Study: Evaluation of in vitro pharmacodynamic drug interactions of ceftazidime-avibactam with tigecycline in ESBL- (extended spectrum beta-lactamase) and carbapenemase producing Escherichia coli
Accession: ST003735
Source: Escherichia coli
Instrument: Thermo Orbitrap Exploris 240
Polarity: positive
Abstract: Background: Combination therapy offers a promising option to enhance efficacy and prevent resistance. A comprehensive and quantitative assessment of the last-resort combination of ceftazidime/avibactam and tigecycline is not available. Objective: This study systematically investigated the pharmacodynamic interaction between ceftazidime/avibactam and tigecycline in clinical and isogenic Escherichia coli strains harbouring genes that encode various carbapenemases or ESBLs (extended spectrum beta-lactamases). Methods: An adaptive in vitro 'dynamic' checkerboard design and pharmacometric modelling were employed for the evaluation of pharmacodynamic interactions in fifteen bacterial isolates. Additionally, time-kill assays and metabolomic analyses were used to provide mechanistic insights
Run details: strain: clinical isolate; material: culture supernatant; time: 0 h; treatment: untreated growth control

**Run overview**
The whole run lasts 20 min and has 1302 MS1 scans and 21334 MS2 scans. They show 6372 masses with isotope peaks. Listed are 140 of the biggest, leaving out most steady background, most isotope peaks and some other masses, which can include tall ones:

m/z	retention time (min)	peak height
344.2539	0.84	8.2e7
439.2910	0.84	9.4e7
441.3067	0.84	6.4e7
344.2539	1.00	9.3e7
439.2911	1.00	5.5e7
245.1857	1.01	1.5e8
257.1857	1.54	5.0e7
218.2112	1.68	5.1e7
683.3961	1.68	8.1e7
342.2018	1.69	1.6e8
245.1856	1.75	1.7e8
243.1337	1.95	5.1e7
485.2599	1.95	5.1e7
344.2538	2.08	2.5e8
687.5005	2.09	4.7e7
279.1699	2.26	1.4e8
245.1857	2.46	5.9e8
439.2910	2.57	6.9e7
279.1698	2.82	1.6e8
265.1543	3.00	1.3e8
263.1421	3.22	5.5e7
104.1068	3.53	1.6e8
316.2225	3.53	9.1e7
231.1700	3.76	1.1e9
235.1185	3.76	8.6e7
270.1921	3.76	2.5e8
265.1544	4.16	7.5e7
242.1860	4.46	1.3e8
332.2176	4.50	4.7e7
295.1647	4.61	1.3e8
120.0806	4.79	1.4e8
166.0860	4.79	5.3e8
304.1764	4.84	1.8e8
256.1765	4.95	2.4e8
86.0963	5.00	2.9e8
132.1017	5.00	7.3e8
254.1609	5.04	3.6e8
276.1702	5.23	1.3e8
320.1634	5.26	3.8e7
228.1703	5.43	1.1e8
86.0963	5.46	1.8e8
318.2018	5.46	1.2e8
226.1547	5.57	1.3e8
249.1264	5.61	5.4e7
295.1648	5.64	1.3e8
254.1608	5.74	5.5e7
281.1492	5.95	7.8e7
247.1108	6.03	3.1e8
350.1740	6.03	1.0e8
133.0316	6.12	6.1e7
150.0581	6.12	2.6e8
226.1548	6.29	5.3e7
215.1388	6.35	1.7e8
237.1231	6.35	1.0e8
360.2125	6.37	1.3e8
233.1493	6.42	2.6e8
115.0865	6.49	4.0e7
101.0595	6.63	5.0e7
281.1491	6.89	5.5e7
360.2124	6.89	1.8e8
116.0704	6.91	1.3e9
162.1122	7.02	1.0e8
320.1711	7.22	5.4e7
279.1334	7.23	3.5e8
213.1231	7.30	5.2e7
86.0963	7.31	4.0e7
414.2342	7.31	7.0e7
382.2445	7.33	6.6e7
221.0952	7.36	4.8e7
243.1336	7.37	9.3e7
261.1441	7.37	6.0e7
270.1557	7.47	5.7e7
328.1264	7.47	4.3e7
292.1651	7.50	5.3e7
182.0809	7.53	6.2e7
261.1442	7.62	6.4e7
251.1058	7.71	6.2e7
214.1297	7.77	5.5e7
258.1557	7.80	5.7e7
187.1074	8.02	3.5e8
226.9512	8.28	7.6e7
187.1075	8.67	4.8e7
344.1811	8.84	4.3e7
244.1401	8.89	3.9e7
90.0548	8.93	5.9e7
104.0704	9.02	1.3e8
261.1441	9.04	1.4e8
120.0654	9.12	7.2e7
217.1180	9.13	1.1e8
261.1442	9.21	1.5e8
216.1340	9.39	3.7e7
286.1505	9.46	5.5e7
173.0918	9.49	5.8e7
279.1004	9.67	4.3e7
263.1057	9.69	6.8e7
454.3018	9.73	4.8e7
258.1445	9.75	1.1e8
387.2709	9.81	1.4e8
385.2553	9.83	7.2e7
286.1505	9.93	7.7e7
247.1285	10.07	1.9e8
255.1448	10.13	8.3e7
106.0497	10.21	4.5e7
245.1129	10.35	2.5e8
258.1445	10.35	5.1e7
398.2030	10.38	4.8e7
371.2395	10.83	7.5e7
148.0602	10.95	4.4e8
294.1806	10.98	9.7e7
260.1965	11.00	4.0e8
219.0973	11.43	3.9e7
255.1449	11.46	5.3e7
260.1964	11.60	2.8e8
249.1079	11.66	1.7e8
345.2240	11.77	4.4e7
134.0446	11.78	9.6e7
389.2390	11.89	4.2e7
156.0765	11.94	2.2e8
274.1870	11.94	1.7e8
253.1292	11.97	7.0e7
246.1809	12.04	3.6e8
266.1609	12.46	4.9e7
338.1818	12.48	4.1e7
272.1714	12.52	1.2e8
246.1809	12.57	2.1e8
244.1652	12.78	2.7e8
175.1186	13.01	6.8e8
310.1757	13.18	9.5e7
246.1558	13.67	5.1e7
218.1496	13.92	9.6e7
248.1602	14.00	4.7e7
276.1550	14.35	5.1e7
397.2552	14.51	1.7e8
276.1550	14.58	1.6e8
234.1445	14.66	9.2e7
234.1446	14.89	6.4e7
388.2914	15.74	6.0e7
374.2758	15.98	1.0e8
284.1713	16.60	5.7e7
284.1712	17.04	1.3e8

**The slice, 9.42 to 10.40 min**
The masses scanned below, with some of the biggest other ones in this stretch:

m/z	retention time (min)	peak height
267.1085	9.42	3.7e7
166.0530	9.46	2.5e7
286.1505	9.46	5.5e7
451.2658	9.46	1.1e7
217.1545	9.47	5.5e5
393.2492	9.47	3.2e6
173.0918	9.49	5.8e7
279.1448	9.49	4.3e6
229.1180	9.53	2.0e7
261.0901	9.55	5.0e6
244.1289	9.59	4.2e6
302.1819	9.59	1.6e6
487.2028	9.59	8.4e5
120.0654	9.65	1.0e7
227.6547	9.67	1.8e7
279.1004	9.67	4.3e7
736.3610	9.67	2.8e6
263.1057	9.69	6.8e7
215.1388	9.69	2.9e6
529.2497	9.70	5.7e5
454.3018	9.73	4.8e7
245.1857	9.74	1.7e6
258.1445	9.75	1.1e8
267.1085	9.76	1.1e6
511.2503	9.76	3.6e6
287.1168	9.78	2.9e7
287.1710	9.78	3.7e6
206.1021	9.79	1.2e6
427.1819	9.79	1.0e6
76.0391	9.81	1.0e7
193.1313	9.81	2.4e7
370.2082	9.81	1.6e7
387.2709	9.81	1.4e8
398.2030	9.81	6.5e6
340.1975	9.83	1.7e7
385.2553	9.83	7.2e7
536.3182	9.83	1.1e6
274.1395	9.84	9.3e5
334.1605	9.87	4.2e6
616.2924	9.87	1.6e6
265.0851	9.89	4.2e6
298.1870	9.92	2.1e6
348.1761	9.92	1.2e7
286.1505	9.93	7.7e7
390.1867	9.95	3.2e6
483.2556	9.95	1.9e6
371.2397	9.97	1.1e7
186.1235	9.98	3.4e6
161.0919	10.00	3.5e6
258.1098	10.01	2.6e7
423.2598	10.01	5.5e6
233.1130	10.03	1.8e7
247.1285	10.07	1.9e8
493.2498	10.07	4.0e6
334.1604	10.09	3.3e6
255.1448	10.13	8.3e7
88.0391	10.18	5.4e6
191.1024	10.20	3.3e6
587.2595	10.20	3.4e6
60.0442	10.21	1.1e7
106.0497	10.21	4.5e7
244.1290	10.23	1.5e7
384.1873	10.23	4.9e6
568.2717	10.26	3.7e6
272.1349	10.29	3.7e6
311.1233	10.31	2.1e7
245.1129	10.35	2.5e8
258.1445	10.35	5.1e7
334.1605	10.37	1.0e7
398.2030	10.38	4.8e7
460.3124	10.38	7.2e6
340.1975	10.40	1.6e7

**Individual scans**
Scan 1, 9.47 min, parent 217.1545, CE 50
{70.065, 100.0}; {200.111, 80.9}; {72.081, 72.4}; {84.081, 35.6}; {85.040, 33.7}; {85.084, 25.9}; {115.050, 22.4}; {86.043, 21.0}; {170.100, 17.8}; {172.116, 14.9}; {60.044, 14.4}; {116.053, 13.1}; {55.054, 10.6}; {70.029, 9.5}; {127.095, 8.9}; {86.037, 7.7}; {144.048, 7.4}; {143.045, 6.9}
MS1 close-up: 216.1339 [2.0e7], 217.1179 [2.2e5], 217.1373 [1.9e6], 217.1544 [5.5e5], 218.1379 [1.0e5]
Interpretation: Likely formula C10H20N2O3 ([M+H]+, ion C10H21N2O3+). A better scan would help confirm this. Confidence 0.90. The spectrum may be mixed.
Possible structures for C10H20N2O3 [M+H]+ (probability):
- Valylvaline, CC(C)C(N)C(=O)NC(C(=O)O)C(C)C (14%)
- not listed (86%)
Fragment ions:
- 55.054 = C4H7+ (C6H14N2O3 lost)
- 60.044 = C2H6NO+ (C8H15NO2 lost)
- 70.029 = C3H4NO+ (C7H17NO2 lost)
- 70.065 = C4H8N+ (C6H13NO3 lost)
- 72.081 = C4H10N+ (C6H11NO3 lost)
- 84.081 = C5H10N+ (C5H11NO3 lost)
- 85.040 = C3H5N2O+ (C7H16O2 lost)
- 115.050 = C4H7N2O2+ (C6H14O lost)

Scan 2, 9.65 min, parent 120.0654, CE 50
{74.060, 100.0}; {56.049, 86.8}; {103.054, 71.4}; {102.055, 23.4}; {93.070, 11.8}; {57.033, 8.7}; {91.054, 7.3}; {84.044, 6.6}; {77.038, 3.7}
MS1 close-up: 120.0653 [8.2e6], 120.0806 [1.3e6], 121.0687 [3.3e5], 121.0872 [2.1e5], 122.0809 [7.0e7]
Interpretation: [M+H]+ of C4H9NO3; best candidate, uncertain: threonine, CC(O)C(N)C(=O)O. Confidence 0.58.
Possible structures for C4H9NO3 [M+H]+ (probability):
- threonine, CC(O)C(N)C(=O)O (58%)
- O=C(O)CNCCO (7%)
- not listed (35%)
Fragment ions:
- 56.049 = C3H6N+ (CH2O2 + H2O lost)
- 57.033 = C3H5O+ (CH5NO2 lost)
- 74.060 = C3H8NO+ (CH2O2 lost)
- 84.044 = C4H6NO+ (2 H2O lost)
- 102.055 = C4H8NO2+ (H2O lost)

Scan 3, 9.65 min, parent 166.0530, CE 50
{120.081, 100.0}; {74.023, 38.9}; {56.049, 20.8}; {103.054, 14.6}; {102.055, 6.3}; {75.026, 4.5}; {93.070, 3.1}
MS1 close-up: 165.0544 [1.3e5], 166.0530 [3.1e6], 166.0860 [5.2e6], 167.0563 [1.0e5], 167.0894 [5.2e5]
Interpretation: [M+H]+ of C5H11NO3S, probably Methionine sulfoxide, C[S+]([O-])CCC(N)C(=O)O. Some main peaks are unassigned, so the spectrum may be mixed. The spectrum may be mixed.

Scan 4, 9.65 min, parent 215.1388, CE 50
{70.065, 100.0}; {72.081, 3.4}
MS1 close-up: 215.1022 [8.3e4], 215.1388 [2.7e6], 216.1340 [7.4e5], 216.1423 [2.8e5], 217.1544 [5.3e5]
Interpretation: [M+H]+ of C10H18N2O3; a weak lead is H-Pro-Val-OH, CC(C)C(NC(=O)C1CCCN1)C(=O)O or something close to it. Confidence 0.55.
Possible structures for C10H18N2O3 [M+H]+ (probability):
- H-Pro-Val-OH, CC(C)C(NC(=O)C1CCCN1)C(=O)O (39%)
- not listed (61%)
Fragment ions:
- 70.065 = C4H8N+ (C6H11NO3 lost)

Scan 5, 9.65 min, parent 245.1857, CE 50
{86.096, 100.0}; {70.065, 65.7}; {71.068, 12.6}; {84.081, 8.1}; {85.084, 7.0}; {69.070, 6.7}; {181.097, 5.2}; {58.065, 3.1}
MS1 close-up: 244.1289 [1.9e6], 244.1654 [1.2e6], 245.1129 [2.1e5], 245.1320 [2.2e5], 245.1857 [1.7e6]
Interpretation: [M+H]+ of C12H24N2O3; a weak lead is H-Leu-Ile-OH, CCC(C)C(NC(=O)C(N)CC(C)C)C(=O)O or something close to it. Confidence 0.56.
Fragment ions:
- 69.070 = C5H9+ (C7H16N2O3 lost)
- 70.065 = C4H8N+ (C8H17NO3 lost)
- 84.081 = C5H10N+ (C7H15NO3 lost)
- 86.096 = C5H12N+ (C7H13NO3 lost)

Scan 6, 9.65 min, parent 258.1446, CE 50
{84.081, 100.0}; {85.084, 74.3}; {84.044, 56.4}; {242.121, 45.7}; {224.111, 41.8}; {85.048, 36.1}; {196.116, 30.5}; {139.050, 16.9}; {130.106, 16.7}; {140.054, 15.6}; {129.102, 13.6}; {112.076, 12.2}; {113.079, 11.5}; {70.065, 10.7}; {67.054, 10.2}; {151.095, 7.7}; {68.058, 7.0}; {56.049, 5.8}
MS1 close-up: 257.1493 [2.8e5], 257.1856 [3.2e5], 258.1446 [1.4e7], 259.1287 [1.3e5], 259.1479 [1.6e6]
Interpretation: Ion formula probably C11H20N3O4+. Possibly formed in the source. Some main peaks are unassigned, so the spectrum may be mixed.

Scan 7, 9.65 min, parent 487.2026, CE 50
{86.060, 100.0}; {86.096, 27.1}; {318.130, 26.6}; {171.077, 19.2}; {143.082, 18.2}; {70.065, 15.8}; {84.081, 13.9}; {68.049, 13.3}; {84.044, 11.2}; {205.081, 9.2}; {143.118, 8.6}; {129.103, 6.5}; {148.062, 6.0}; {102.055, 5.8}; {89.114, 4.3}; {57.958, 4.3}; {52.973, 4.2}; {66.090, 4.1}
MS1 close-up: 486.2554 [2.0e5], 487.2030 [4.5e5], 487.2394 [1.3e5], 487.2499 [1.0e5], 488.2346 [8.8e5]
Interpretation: Likely formula C20H30N4O10 ([M+H]+, ion C20H31N4O10+). Confidence 0.75.
Fragment ions:
- 68.049 = C4H6N+
- 70.065 = C4H8N+
- 84.044 = C4H6NO+
- 84.081 = C5H10N+
- 86.060 = C4H8NO+
- 86.096 = C5H12N+
- 102.055 = C4H8NO2+
- 129.103 = C6H13N2O+
- 143.082 = C6H11N2O2+
- 143.118 = C7H15N2O+
- 171.077 = C7H11N2O3+
- 205.081 = C7H13N2O5+
- 318.130 = C12H20N3O7+ (C8H11NO3 lost)

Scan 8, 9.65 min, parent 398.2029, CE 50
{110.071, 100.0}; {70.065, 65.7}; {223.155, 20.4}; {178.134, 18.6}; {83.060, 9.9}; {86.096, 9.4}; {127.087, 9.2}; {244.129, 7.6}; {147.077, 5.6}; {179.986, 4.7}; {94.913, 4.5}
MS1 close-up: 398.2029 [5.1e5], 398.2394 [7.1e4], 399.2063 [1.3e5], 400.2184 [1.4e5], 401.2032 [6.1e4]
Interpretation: [M+H]+ of C17H27N5O6; a weak lead is CC(C)CC(NC(=O)C(N)Cc1cnc[nH]1)C(=O)NC(CCC(=O)O)C(=O)O or something close to it. Confidence 0.52.
Fragment ions:
- 70.065 = C4H8N+
- 83.060 = C4H7N2+
- 86.096 = C5H12N+
- 110.071 = C5H8N3+
- 127.087 = C6H11N2O+
- 178.134 = C10H16N3+
- 223.155 = C11H19N4O+ (C6H9NO5 lost)
- 244.129 = C10H18N3O4+ (C7H10N2O2 lost)

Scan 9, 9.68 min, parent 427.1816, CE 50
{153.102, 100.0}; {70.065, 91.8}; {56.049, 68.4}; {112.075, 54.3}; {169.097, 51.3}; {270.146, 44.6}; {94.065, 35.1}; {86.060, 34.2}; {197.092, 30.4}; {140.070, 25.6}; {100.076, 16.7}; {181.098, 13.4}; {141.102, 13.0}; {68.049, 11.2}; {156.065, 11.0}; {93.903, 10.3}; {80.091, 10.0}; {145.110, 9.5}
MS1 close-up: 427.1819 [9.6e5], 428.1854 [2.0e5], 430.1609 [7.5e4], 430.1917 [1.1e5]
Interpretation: Ranked ion formulas (unconfirmed): C18H27N4O8+, score 0.63. The first would be C18H26N4O8 as [M+H]+. If C18H27N4O8+: assigned ions: 197.092 C9H13N2O3+, 181.098 C9H13N2O2+, 169.097 C8H13N2O2+, 156.065 C7H10NO3+, 153.102 C8H13N2O+, 141.102 C7H13N2O+, 140.070 C7H10NO2+, 112.075 C6H10NO+, 100.076 C5H10NO+, 94.065 C6H8N+, 86.060 C4H8NO+, 70.065 C4H8N+, 68.049 C4H6N+, 56.049 C3H6N+.

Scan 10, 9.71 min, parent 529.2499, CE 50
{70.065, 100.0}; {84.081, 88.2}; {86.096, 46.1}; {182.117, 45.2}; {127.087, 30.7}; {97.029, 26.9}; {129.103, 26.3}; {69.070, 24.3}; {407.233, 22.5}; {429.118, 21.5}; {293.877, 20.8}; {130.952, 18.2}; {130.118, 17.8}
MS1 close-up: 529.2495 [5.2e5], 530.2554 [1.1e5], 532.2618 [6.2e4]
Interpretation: Fragments with one fitting formula: 129.103 C6H13N2O+, 127.087 C6H11N2O+, 97.029 C5H5O2+, 86.096 C5H12N+, 84.081 C5H10N+, 70.065 C4H8N+, 69.070 C5H9+. Often a marker: 86.096 (leucine or isoleucine immonium), 84.081 (lysine or pipecolate immonium), 70.065 (proline immonium); isomers are possible. Ranked ion formulas (unconfirmed): C23H37N4O10+, score 0.18.

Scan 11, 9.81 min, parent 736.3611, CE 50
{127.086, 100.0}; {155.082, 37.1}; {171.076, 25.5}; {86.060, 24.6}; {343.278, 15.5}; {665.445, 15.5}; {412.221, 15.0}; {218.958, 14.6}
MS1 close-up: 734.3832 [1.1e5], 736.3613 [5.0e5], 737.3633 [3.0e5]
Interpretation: Likely formula C32H49N9O11 ([M+H]+, ion C32H50N9O11+). A better scan would help confirm this. Confidence 0.74.
Possible structures for C32H49N9O11 [M+H]+ (probability):
- CC(NC(=O)C1CCCN1C(=O)CNC(=O)C(C)NC(=O)C1CCCN1C(=O)CNC(=O)C1CC(O)CN1C(=O)C1CCCN1C(=O)CN)C(=O)O (in silico) (11%)
- not listed (89%)
Fragment ions:
- 86.060 = C4H8NO+
- 127.086 = C6H11N2O+
- 155.082 = C7H11N2O2+
- 171.076 = C7H11N2O3+
- 412.221 = C19H26N9O2+

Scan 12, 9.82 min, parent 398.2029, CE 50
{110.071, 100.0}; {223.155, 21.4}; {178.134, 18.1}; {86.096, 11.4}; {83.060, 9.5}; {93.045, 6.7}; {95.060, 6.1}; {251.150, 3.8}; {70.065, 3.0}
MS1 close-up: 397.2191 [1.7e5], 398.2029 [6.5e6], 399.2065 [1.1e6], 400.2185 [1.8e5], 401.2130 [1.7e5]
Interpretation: [M+H]+ of C17H27N5O6; a weak lead is CCC(C)C(NC(=O)C(N)Cc1cnc[nH]1)C(=O)NC(CCC(=O)O)C(=O)O or something close to it. Confidence 0.52.
Possible structures for C17H27N5O6 [M+H]+ (probability):
- CCC(C)C(NC(=O)C(N)Cc1cnc[nH]1)C(=O)NC(CCC(=O)O)C(=O)O (40%)
- CC(C)CC(NC(=O)C(N)Cc1cnc[nH]1)C(=O)NC(CCC(=O)O)C(=O)O (8%)
- not listed (52%)
Fragment ions:
- 83.060 = C4H7N2+
- 86.096 = C5H12N+
- 93.045 = C5H5N2+
- 95.060 = C5H7N2+
- 110.071 = C5H8N3+
- 178.134 = C10H16N3+
- 223.155 = C11H19N4O+ (C6H9NO5 lost)

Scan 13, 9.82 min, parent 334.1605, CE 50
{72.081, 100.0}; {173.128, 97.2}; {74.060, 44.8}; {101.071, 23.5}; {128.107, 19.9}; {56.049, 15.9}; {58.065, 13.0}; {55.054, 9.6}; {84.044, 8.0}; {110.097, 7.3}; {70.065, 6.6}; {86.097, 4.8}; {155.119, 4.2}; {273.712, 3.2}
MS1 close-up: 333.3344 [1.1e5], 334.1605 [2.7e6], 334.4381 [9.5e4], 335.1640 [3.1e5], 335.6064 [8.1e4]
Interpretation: [M+H]+ of C13H23N3O7; a weak lead is Thr-Val-Asp, CC(C)C(NC(=O)C(N)C(C)O)C(=O)NC(CC(=O)O)C(=O)O or something close to it. Confidence 0.54.
Fragment ions:
- 55.054 = C4H7+
- 56.049 = C3H6N+
- 58.065 = C3H8N+
- 70.065 = C4H8N+
- 72.081 = C4H10N+
- 74.060 = C3H8NO+
- 84.044 = C4H6NO+
- 86.097 = C5H12N+
- 101.071 = C4H9N2O+
- 110.097 = C7H12N+
- 128.107 = C7H14NO+
- 155.119 = C8H15N2O+ (C5H9NO6 lost)
- 173.128 = C8H17N2O2+ (C5H7NO5 lost)

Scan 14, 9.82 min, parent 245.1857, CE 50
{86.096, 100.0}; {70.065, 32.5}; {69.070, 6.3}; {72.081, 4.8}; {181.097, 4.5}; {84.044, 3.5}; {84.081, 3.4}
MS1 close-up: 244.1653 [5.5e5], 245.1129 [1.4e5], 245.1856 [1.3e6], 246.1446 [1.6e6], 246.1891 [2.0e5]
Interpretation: [M+H]+ of C12H24N2O3; a weak lead is H-Leu-Ile-OH, CCC(C)C(NC(=O)C(N)CC(C)C)C(=O)O or something close to it. Confidence 0.57.
Fragment ions:
- 69.070 = C5H9+ (C7H16N2O3 lost)
- 70.065 = C4H8N+ (C8H17NO3 lost)
- 72.081 = C4H10N+ (C8H15NO3 lost)
- 86.096 = C5H12N+ (C7H13NO3 lost)

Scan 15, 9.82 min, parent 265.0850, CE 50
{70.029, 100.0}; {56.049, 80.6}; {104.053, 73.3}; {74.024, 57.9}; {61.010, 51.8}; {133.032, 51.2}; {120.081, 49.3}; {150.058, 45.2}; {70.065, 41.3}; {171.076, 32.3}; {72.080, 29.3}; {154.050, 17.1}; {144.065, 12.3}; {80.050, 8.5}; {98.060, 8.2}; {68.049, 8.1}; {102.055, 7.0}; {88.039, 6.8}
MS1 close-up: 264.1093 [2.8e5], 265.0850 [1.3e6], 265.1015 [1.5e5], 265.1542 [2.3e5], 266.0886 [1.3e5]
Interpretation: [M+H]+ of C9H16N2O5S; best candidate, uncertain: CSCCC(NC(=O)CC(N)C(=O)O)C(=O)O. Confidence 0.70. Likely class: Peptidomimetics.
Possible structures for C9H16N2O5S [M+H]+ (probability):
- CSCCC(NC(=O)CC(N)C(=O)O)C(=O)O (70%)
- Asp-Met, CSCCC(NC(=O)C(N)CC(=O)O)C(=O)O (4%)
- not listed (26%)
Fragment ions:
- 56.049 = C3H6N+
- 61.010 = C2H5S+
- 68.049 = C4H6N+ (C5H11NO5S lost)
- 70.029 = C3H4NO+ (C6H13NO4S lost)
- 70.065 = C4H8N+ (C5H9NO5S lost)
- 72.080 = C4H10N+ (C5H7NO5S lost)
- 74.024 = C2H4NO2+ (C7H13NO3S lost)
- 80.050 = C5H6N+ (C4H11NO5S lost)
- 88.039 = C3H6NO2+ (C6H11NO3S lost)
- 98.060 = C5H8NO+ (C4H9NO4S lost)
- 102.055 = C4H8NO2+ (C5H9NO3S lost)
- 104.053 = C4H10NS+ (C5H7NO5 lost)
- 120.081 = C8H10N+
- 133.032 = C5H9O2S+ (C4H8N2O3 lost)
- 144.065 = C6H10NO3+ (C3H7NO2S lost)
- 150.058 = C5H12NO2S+ (C4H5NO3 lost)
- 154.050 = C7H8NO3+
- 171.076 = C7H11N2O3+ (C2H6O2S lost)

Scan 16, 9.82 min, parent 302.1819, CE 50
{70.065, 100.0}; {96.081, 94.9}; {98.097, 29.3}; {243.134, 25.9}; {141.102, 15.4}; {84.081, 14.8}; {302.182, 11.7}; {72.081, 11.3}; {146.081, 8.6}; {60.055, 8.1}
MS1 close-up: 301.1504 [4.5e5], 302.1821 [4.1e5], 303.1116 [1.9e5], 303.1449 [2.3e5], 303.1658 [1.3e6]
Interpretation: Fragments with one fitting formula: 141.102 C7H13N2O+, 98.097 C6H12N+, 96.081 C6H10N+, 84.081 C5H10N+, 72.081 C4H10N+, 70.065 C4H8N+. Often a marker: 70.065 (proline immonium); isomers are possible.

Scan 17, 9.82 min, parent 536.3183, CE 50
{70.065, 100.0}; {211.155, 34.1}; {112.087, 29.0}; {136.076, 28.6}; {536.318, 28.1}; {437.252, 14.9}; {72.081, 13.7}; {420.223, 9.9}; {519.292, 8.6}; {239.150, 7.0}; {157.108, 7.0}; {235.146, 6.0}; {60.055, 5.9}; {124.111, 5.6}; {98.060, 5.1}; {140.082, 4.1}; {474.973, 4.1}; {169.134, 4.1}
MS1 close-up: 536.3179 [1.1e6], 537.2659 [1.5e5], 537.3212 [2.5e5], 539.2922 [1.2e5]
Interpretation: Likely formula C25H41N7O6 ([M+H]+, ion C25H42N7O6+). Confidence 0.98.
Fragment ions:
- 70.065 = C4H8N+
- 72.081 = C4H10N+
- 98.060 = C5H8NO+
- 112.087 = C5H10N3+
- 124.111 = C8H14N+
- 136.076 = C8H10NO+
- 140.082 = C6H10N3O+
- 157.108 = C6H13N4O+
- 169.134 = C9H17N2O+
- 211.155 = C10H19N4O+
- 239.150 = C11H19N4O2+
- 420.223 = C20H30N5O5+ (C5H12N2O lost)
- 519.292 = C25H39N6O6+ (NH3 lost)
- 536.318 = C25H42N7O6+ precursor

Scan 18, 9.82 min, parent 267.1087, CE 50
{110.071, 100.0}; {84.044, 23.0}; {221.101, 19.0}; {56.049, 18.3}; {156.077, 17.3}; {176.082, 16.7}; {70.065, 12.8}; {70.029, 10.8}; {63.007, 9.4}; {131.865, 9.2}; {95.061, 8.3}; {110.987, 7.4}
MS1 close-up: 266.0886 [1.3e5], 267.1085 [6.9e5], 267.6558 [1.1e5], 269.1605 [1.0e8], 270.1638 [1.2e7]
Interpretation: [M+H]+ of C11H14N4O4; a weak lead is O=C1CCC(C(=O)NC(Cc2cnc[nH]2)C(=O)O)N1 or something close to it. Confidence 0.52.
Possible structures for C11H14N4O4 [M+H]+ (probability):
- O=C1CCC(C(=O)NC(Cc2cnc[nH]2)C(=O)O)N1 (36%)
- not listed (64%)
Fragment ions:
- 56.049 = C3H6N+
- 63.007 = CH3O3+
- 70.029 = C3H4NO+ (C8H11N3O3 lost)
- 70.065 = C4H8N+ (C7H7N3O4 lost)
- 84.044 = C4H6NO+ (C7H9N3O3 lost)
- 95.061 = C5H7N2+ (C6H8N2O4 lost)
- 110.071 = C5H8N3+ (C6H7NO4 lost)
- 156.077 = C6H10N3O2+ (C5H5NO2 lost)
- 176.082 = C9H10N3O+ (C2H5NO3 lost)

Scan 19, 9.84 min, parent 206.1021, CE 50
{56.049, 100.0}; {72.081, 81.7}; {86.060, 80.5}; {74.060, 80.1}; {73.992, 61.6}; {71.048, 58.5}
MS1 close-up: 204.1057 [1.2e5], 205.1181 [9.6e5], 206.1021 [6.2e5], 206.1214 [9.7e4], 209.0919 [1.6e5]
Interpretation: Ion formula probably C8H16NO5+. Confidence 0.62.
Possible structures for C8H15NO5 [M+H]+ (probability):
- CC(=O)CC(=O)NC(CO)(CO)CO (10%)
- not listed (90%)
Fragment ions:
- 56.049 = C3H6N+ (C5H10O5 lost)
- 72.081 = C4H10N+ (C4H6O5 lost)
- 74.060 = C3H8NO+ (C5H8O4 lost)
- 86.060 = C4H8NO+ (C4H8O4 lost)

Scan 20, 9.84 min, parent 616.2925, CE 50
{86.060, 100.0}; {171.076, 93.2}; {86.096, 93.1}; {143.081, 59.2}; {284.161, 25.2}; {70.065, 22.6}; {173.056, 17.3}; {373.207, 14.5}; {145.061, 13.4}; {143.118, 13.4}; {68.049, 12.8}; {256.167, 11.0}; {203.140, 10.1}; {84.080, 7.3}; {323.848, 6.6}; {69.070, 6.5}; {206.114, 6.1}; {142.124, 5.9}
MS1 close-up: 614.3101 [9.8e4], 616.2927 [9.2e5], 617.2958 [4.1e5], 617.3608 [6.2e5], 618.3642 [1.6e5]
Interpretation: Likely formula C25H41N7O11 ([M+H]+, ion C25H42N7O11+). Confidence 0.96. Likely class: Carboxylic acids and derivatives.
Fragment ions:
- 68.049 = C4H6N+
- 69.070 = C5H9+
- 70.065 = C4H8N+
- 84.080 = C5H10N+
- 86.060 = C4H8NO+
- 86.096 = C5H12N+
- 143.081 = C6H11N2O2+
- 143.118 = C7H15N2O+
- 145.061 = C5H9N2O3+
- 171.076 = C7H11N2O3+
- 284.161 = C14H18N7+

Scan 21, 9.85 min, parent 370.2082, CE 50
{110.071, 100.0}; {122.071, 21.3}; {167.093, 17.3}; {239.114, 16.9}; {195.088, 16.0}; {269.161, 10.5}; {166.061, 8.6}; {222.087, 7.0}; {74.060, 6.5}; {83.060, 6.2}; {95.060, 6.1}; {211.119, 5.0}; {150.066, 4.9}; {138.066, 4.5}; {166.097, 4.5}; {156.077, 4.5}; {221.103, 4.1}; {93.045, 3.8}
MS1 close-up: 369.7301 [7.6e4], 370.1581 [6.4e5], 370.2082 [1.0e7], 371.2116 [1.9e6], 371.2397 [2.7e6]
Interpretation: [M+H]+ of C16H27N5O5; a weak lead is CCC(C)C(NC(=O)C(Cc1cnc[nH]1)NC(=O)C(N)C(C)O)C(=O)O or something close to it. Confidence 0.51.
Fragment ions:
- 74.060 = C3H8NO+
- 83.060 = C4H7N2+
- 95.060 = C5H7N2+
- 110.071 = C5H8N3+
- 122.071 = C6H8N3+
- 138.066 = C6H8N3O+
- 150.066 = C7H8N3O+
- 156.077 = C6H10N3O2+
- 166.061 = C7H8N3O2+
- 166.097 = C8H12N3O+
- 167.093 = C7H11N4O+
- 195.088 = C8H11N4O2+ (C8H17NO3 lost)
- 211.119 = C9H15N4O2+ (C7H13NO3 lost)
- 221.103 = C10H13N4O2+ (C6H15NO3 lost)
- 222.087 = C10H12N3O3+ (C6H16N2O2 lost)
- 239.114 = C10H15N4O3+ (C6H13NO2 lost)
- 269.161 = C12H21N4O3+ (C4H7NO2 lost)

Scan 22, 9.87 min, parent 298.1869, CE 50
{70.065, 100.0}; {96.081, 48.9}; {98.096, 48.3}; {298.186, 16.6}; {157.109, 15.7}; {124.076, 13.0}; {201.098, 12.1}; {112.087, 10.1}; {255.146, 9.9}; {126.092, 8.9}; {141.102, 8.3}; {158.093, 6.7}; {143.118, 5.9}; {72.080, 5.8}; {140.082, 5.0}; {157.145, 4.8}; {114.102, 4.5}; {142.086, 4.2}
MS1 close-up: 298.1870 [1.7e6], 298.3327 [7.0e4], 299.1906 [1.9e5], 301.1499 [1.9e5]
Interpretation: Ion formula C13H24N5O3+; adduct and structure open. Confidence 0.97.
Fragment ions:
- 70.065 = C4H8N+
- 72.080 = C4H10N+
- 96.081 = C6H10N+
- 98.096 = C6H12N+
- 112.087 = C5H10N3+ (C8H14N2O3 lost)
- 114.102 = C5H12N3+ (C8H12N2O3 lost)
- 124.076 = C7H10NO+ (C6H14N4O2 lost)
- 126.092 = C7H12NO+ (C6H12N4O2 lost)
- 140.082 = C6H10N3O+ (C7H14N2O2 lost)
- 141.102 = C7H13N2O+ (C6H11N3O2 lost)
- 142.086 = C7H12NO2+ (C6H12N4O lost)
- 143.118 = C7H15N2O+ (C6H9N3O2 lost)
- 157.109 = C6H13N4O+ (C7H11NO2 lost)
- 157.145 = C7H17N4+ (C6H7NO3 lost)
- 158.093 = C6H12N3O2+ (C7H12N2O lost)
- 201.098 = C7H13N4O3+ (C6H11N lost)
- 298.186 = C13H24N5O3+ precursor

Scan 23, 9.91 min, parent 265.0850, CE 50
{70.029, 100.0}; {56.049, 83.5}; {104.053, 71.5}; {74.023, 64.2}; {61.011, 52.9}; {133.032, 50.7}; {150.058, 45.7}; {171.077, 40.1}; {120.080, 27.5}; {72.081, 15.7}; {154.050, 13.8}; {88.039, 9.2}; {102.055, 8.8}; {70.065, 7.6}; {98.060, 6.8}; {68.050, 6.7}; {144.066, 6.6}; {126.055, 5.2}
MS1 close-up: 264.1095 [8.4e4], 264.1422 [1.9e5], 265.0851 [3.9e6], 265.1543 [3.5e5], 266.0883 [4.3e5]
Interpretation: Ion formula C9H17N2O5S+; adduct and structure open. Confidence 1.00.
Fragment ions:
- 56.049 = C3H6N+
- 61.011 = C2H5S+
- 68.050 = C4H6N+ (C5H11NO5S lost)
- 70.029 = C3H4NO+ (C6H13NO4S lost)
- 70.065 = C4H8N+ (C5H9NO5S lost)
- 72.081 = C4H10N+ (C5H7NO5S lost)
- 74.023 = C2H4NO2+ (C7H13NO3S lost)
- 88.039 = C3H6NO2+ (C6H11NO3S lost)
- 98.060 = C5H8NO+ (C4H9NO4S lost)
- 102.055 = C4H8NO2+ (C5H9NO3S lost)
- 104.053 = C4H10NS+ (C5H7NO5 lost)
- 120.080 = C8H10N+
- 126.055 = C6H8NO2+ (C3H9NO3S lost)
- 133.032 = C5H9O2S+ (C4H8N2O3 lost)
- 144.066 = C6H10NO3+ (C3H7NO2S lost)
- 150.058 = C5H12NO2S+ (C4H5NO3 lost)
- 154.050 = C7H8NO3+
- 171.077 = C7H11N2O3+ (C2H6O2S lost)

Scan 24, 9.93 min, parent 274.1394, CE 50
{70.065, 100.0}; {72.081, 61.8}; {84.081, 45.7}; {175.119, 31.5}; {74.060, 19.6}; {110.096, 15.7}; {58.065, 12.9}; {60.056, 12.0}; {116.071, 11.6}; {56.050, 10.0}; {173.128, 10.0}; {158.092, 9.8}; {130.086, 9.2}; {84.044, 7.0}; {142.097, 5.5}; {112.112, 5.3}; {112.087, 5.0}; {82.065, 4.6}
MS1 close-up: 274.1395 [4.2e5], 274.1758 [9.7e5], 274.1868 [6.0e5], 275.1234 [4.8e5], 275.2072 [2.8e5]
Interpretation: Likely formula C11H19N3O5 ([M+H]+, ion C11H20N3O5+). Confidence 0.97.
Fragment ions:
- 56.050 = C3H6N+
- 58.065 = C3H8N+
- 70.065 = C4H8N+
- 72.081 = C4H10N+
- 74.060 = C3H8NO+
- 82.065 = C5H8N+ (C6H12N2O5 lost)
- 84.044 = C4H6NO+ (C7H14N2O4 lost)
- 84.081 = C5H10N+ (C6H10N2O5 lost)
- 110.096 = C7H12N+ (C4H8N2O5 lost)
- 112.087 = C5H10N3+ (C6H10O5 lost)
- 112.112 = C7H14N+ (C4H6N2O5 lost)
- 116.071 = C5H10NO2+ (C6H10N2O3 lost)
- 130.086 = C6H12NO2+ (C5H8N2O3 lost)
- 142.097 = C6H12N3O+ (C5H8O4 lost)
- 158.092 = C6H12N3O2+ (C5H8O3 lost)
- 173.128 = C8H17N2O2+ (C3H3NO3 lost)

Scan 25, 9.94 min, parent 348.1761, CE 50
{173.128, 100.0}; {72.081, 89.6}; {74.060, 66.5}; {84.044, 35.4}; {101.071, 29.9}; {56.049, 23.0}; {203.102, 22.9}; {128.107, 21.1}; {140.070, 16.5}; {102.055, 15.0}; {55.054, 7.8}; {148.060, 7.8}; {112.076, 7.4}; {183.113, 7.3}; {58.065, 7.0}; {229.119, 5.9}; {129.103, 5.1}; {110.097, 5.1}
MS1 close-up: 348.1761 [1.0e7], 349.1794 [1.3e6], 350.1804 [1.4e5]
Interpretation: Likely formula C14H25N3O7 ([M+H]+, ion C14H26N3O7+). Confidence 1.00.
Possible structures for C14H25N3O7 [M+H]+ (probability):
- Thr-Val-Glu, CC(C)C(NC(=O)C(N)C(C)O)C(=O)NC(CCC(=O)O)C(=O)O (43%)
- not listed (57%)
Fragment ions:
- 55.054 = C4H7+
- 56.049 = C3H6N+
- 58.065 = C3H8N+
- 72.081 = C4H10N+
- 74.060 = C3H8NO+
- 84.044 = C4H6NO+
- 101.071 = C4H9N2O+
- 102.055 = C4H8NO2+
- 110.097 = C7H12N+
- 112.076 = C6H10NO+
- 128.107 = C7H14NO+
- 129.103 = C6H13N2O+
- 140.070 = C7H10NO2+
- 148.060 = C5H10NO4+
- 173.128 = C8H17N2O2+ (C6H9NO5 lost)
- 183.113 = C9H15N2O2+ (C5H11NO5 lost)
- 203.102 = C8H15N2O4+ (C6H11NO3 lost)
- 229.119 = C10H17N2O4+ (C4H9NO3 lost)

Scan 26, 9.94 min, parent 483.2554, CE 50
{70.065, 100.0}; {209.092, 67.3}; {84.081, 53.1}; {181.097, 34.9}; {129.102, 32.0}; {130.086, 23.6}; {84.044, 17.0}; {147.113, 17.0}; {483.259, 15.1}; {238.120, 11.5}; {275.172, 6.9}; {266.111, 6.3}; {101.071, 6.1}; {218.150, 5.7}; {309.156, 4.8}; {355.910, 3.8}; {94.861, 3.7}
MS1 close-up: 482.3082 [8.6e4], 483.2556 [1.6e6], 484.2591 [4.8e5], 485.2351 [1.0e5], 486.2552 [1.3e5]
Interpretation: Likely formula C21H34N6O7 ([M+H]+, ion C21H35N6O7+). Confidence 0.96. Likely class: Polypeptides.
Possible structures for C21H34N6O7 [M+H]+ (probability):
- CC(NC(=O)CNC(=O)C1CCCN1C(=O)C1CCC(=O)N1)C(=O)NC(CCCCN)C(=O)O (in silico) (21%)
- not listed (79%)
Fragment ions:
- 70.065 = C4H8N+
- 84.044 = C4H6NO+
- 84.081 = C5H10N+
- 101.071 = C4H9N2O+
- 129.102 = C6H13N2O+
- 130.086 = C6H12NO2+
- 147.113 = C6H15N2O2+
- 181.097 = C9H13N2O2+
- 209.092 = C10H13N2O3+
- 218.150 = C9H20N3O3+
- 238.120 = C13H18O4+•
- 309.156 = C14H21N4O4+ (C7H14N2O3 lost)
- 483.259 = C21H35N6O7+ precursor

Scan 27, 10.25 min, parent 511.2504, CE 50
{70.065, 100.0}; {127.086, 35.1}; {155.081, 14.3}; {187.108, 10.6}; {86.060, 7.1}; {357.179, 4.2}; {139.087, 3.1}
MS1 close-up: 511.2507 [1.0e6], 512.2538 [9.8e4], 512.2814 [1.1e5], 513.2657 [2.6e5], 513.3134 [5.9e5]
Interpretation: [M+H]+ of C22H34N6O8; a weak lead is CC(NC(=O)C1CCCN1C(=O)CNC(=O)C1CC(O)CN1C(=O)C1CCCN1C(=O)CN)C(=O)O or something close to it. Confidence 0.54.
Fragment ions:
- 70.065 = C4H8N+
- 86.060 = C4H8NO+
- 127.086 = C6H11N2O+
- 155.081 = C7H11N2O2+
- 187.108 = C8H15N2O3+

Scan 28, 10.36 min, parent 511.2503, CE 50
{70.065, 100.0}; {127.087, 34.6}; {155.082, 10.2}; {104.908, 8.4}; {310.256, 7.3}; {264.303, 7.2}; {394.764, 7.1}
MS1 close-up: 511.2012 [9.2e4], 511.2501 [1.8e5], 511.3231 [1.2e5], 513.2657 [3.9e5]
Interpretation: [M+H]+ of C22H34N6O8; a weak lead is CC(NC(=O)C1CCCN1C(=O)CNC(=O)C1CC(O)CN1C(=O)C1CCCN1C(=O)CN)C(=O)O or something close to it. Confidence 0.51. The spectrum may be mixed.
Fragment ions:
- 70.065 = C4H8N+
- 127.087 = C6H11N2O+
- 155.082 = C7H11N2O2+

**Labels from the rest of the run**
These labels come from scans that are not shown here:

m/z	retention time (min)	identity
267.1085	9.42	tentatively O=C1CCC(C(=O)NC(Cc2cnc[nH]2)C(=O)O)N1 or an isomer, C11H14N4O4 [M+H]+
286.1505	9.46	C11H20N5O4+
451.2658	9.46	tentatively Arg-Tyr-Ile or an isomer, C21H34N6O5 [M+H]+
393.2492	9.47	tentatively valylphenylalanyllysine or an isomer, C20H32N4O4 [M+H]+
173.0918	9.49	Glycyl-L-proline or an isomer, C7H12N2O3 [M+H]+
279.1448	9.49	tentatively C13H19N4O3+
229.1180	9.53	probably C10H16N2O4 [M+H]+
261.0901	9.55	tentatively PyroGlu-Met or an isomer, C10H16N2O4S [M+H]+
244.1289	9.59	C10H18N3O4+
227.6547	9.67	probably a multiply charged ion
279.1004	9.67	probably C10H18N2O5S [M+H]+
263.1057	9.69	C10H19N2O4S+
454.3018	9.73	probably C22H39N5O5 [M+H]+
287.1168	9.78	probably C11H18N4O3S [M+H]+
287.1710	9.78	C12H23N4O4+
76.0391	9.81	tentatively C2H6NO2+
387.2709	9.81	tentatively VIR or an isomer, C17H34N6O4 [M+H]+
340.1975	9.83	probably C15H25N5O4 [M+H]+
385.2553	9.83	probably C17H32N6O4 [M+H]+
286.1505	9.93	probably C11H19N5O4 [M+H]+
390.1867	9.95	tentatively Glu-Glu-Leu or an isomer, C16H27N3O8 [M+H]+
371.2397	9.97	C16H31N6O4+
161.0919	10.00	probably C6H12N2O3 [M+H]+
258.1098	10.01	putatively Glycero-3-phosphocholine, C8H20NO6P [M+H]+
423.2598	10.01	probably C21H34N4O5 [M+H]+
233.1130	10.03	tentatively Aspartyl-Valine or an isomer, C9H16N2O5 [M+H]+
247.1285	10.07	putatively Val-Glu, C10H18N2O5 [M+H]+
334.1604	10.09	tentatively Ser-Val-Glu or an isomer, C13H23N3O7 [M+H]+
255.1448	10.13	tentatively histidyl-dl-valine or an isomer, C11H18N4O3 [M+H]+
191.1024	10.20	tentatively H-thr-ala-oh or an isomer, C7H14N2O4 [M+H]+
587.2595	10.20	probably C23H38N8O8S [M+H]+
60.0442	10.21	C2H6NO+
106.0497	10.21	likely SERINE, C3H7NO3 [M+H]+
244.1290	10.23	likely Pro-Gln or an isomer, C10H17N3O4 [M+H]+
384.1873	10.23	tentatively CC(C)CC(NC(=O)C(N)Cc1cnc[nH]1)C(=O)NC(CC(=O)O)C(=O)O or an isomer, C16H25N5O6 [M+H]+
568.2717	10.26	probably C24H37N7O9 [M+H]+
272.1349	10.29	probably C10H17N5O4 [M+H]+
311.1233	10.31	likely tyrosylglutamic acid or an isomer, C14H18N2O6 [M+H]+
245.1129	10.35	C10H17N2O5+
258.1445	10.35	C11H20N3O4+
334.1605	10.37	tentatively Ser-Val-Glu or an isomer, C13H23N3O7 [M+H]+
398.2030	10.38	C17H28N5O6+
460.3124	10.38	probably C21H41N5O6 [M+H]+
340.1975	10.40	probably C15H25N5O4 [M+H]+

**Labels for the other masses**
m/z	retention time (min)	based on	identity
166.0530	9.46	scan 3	likely Methionine sulfoxide, C5H11NO3S [M+H]+ (the spectrum may be mixed)
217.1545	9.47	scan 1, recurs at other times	probably C10H20N2O3 [M+H]+ (the spectrum may be mixed) (perhaps background, or a peak's tail)
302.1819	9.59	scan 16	unknown
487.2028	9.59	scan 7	probably C20H30N4O10 [M+H]+
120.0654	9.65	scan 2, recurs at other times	tentatively threonine, C4H9NO3 [M+H]+ (perhaps background, or a peak's tail)
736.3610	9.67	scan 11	probably C32H49N9O11 [M+H]+
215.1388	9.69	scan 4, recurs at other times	tentatively H-Pro-Val-OH or an isomer, C10H18N2O3 [M+H]+ (perhaps background, or a peak's tail)
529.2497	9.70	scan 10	unknown
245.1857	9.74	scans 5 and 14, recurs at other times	tentatively H-Leu-Ile-OH or an isomer, C12H24N2O3 [M+H]+ (perhaps background, or a peak's tail)
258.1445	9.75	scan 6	tentatively C11H20N3O4+ (the spectrum may be mixed)
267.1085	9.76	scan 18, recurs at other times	tentatively O=C1CCC(C(=O)NC(Cc2cnc[nH]2)C(=O)O)N1 or an isomer, C11H14N4O4 [M+H]+ (perhaps background, or a peak's tail)
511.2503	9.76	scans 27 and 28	tentatively CC(NC(=O)C1CCCN1C(=O)CNC(=O)C1CC(O)CN1C(=O)C1CCCN1C(=O)CN)C(=O)O or an isomer, C22H34N6O8 [M+H]+
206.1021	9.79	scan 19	tentatively C8H16NO5+
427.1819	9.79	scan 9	unknown
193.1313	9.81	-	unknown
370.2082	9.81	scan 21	tentatively CCC(C)C(NC(=O)C(Cc1cnc[nH]1)NC(=O)C(N)C(C)O)C(=O)O or an isomer, C16H27N5O5 [M+H]+
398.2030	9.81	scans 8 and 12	tentatively CC(C)CC(NC(=O)C(N)Cc1cnc[nH]1)C(=O)NC(CCC(=O)O)C(=O)O or an isomer, C17H27N5O6 [M+H]+
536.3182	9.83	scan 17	probably C25H41N7O6 [M+H]+
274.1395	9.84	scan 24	probably C11H19N3O5 [M+H]+
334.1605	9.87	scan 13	tentatively Thr-Val-Asp or an isomer, C13H23N3O7 [M+H]+
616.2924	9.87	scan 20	probably C25H41N7O11 [M+H]+
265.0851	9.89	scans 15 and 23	tentatively CSCCC(NC(=O)CC(N)C(=O)O)C(=O)O, C9H16N2O5S [M+H]+
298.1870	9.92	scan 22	C13H24N5O3+
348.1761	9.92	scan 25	probably C14H25N3O7 [M+H]+
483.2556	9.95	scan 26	probably C21H34N6O7 [M+H]+
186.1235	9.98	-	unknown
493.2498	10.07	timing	probably [2M+H]+ of the molecule that gives 247.1285 (putatively Val-Glu)
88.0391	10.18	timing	probably [M+H-H2O]+ of the molecule that gives 106.0497 (likely SERINE)

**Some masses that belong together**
- At 10.07 min, 2 masses probably come from one molecule, putatively Val-Glu (C10H18N2O5): 247.1285 [M+H]+ and 493.2498 [2M+H]+.
- At 10.21 min, 2 masses probably come from one molecule, likely SERINE (C3H7NO3): 106.0497 [M+H]+ and 88.0391 [M+H-H2O]+.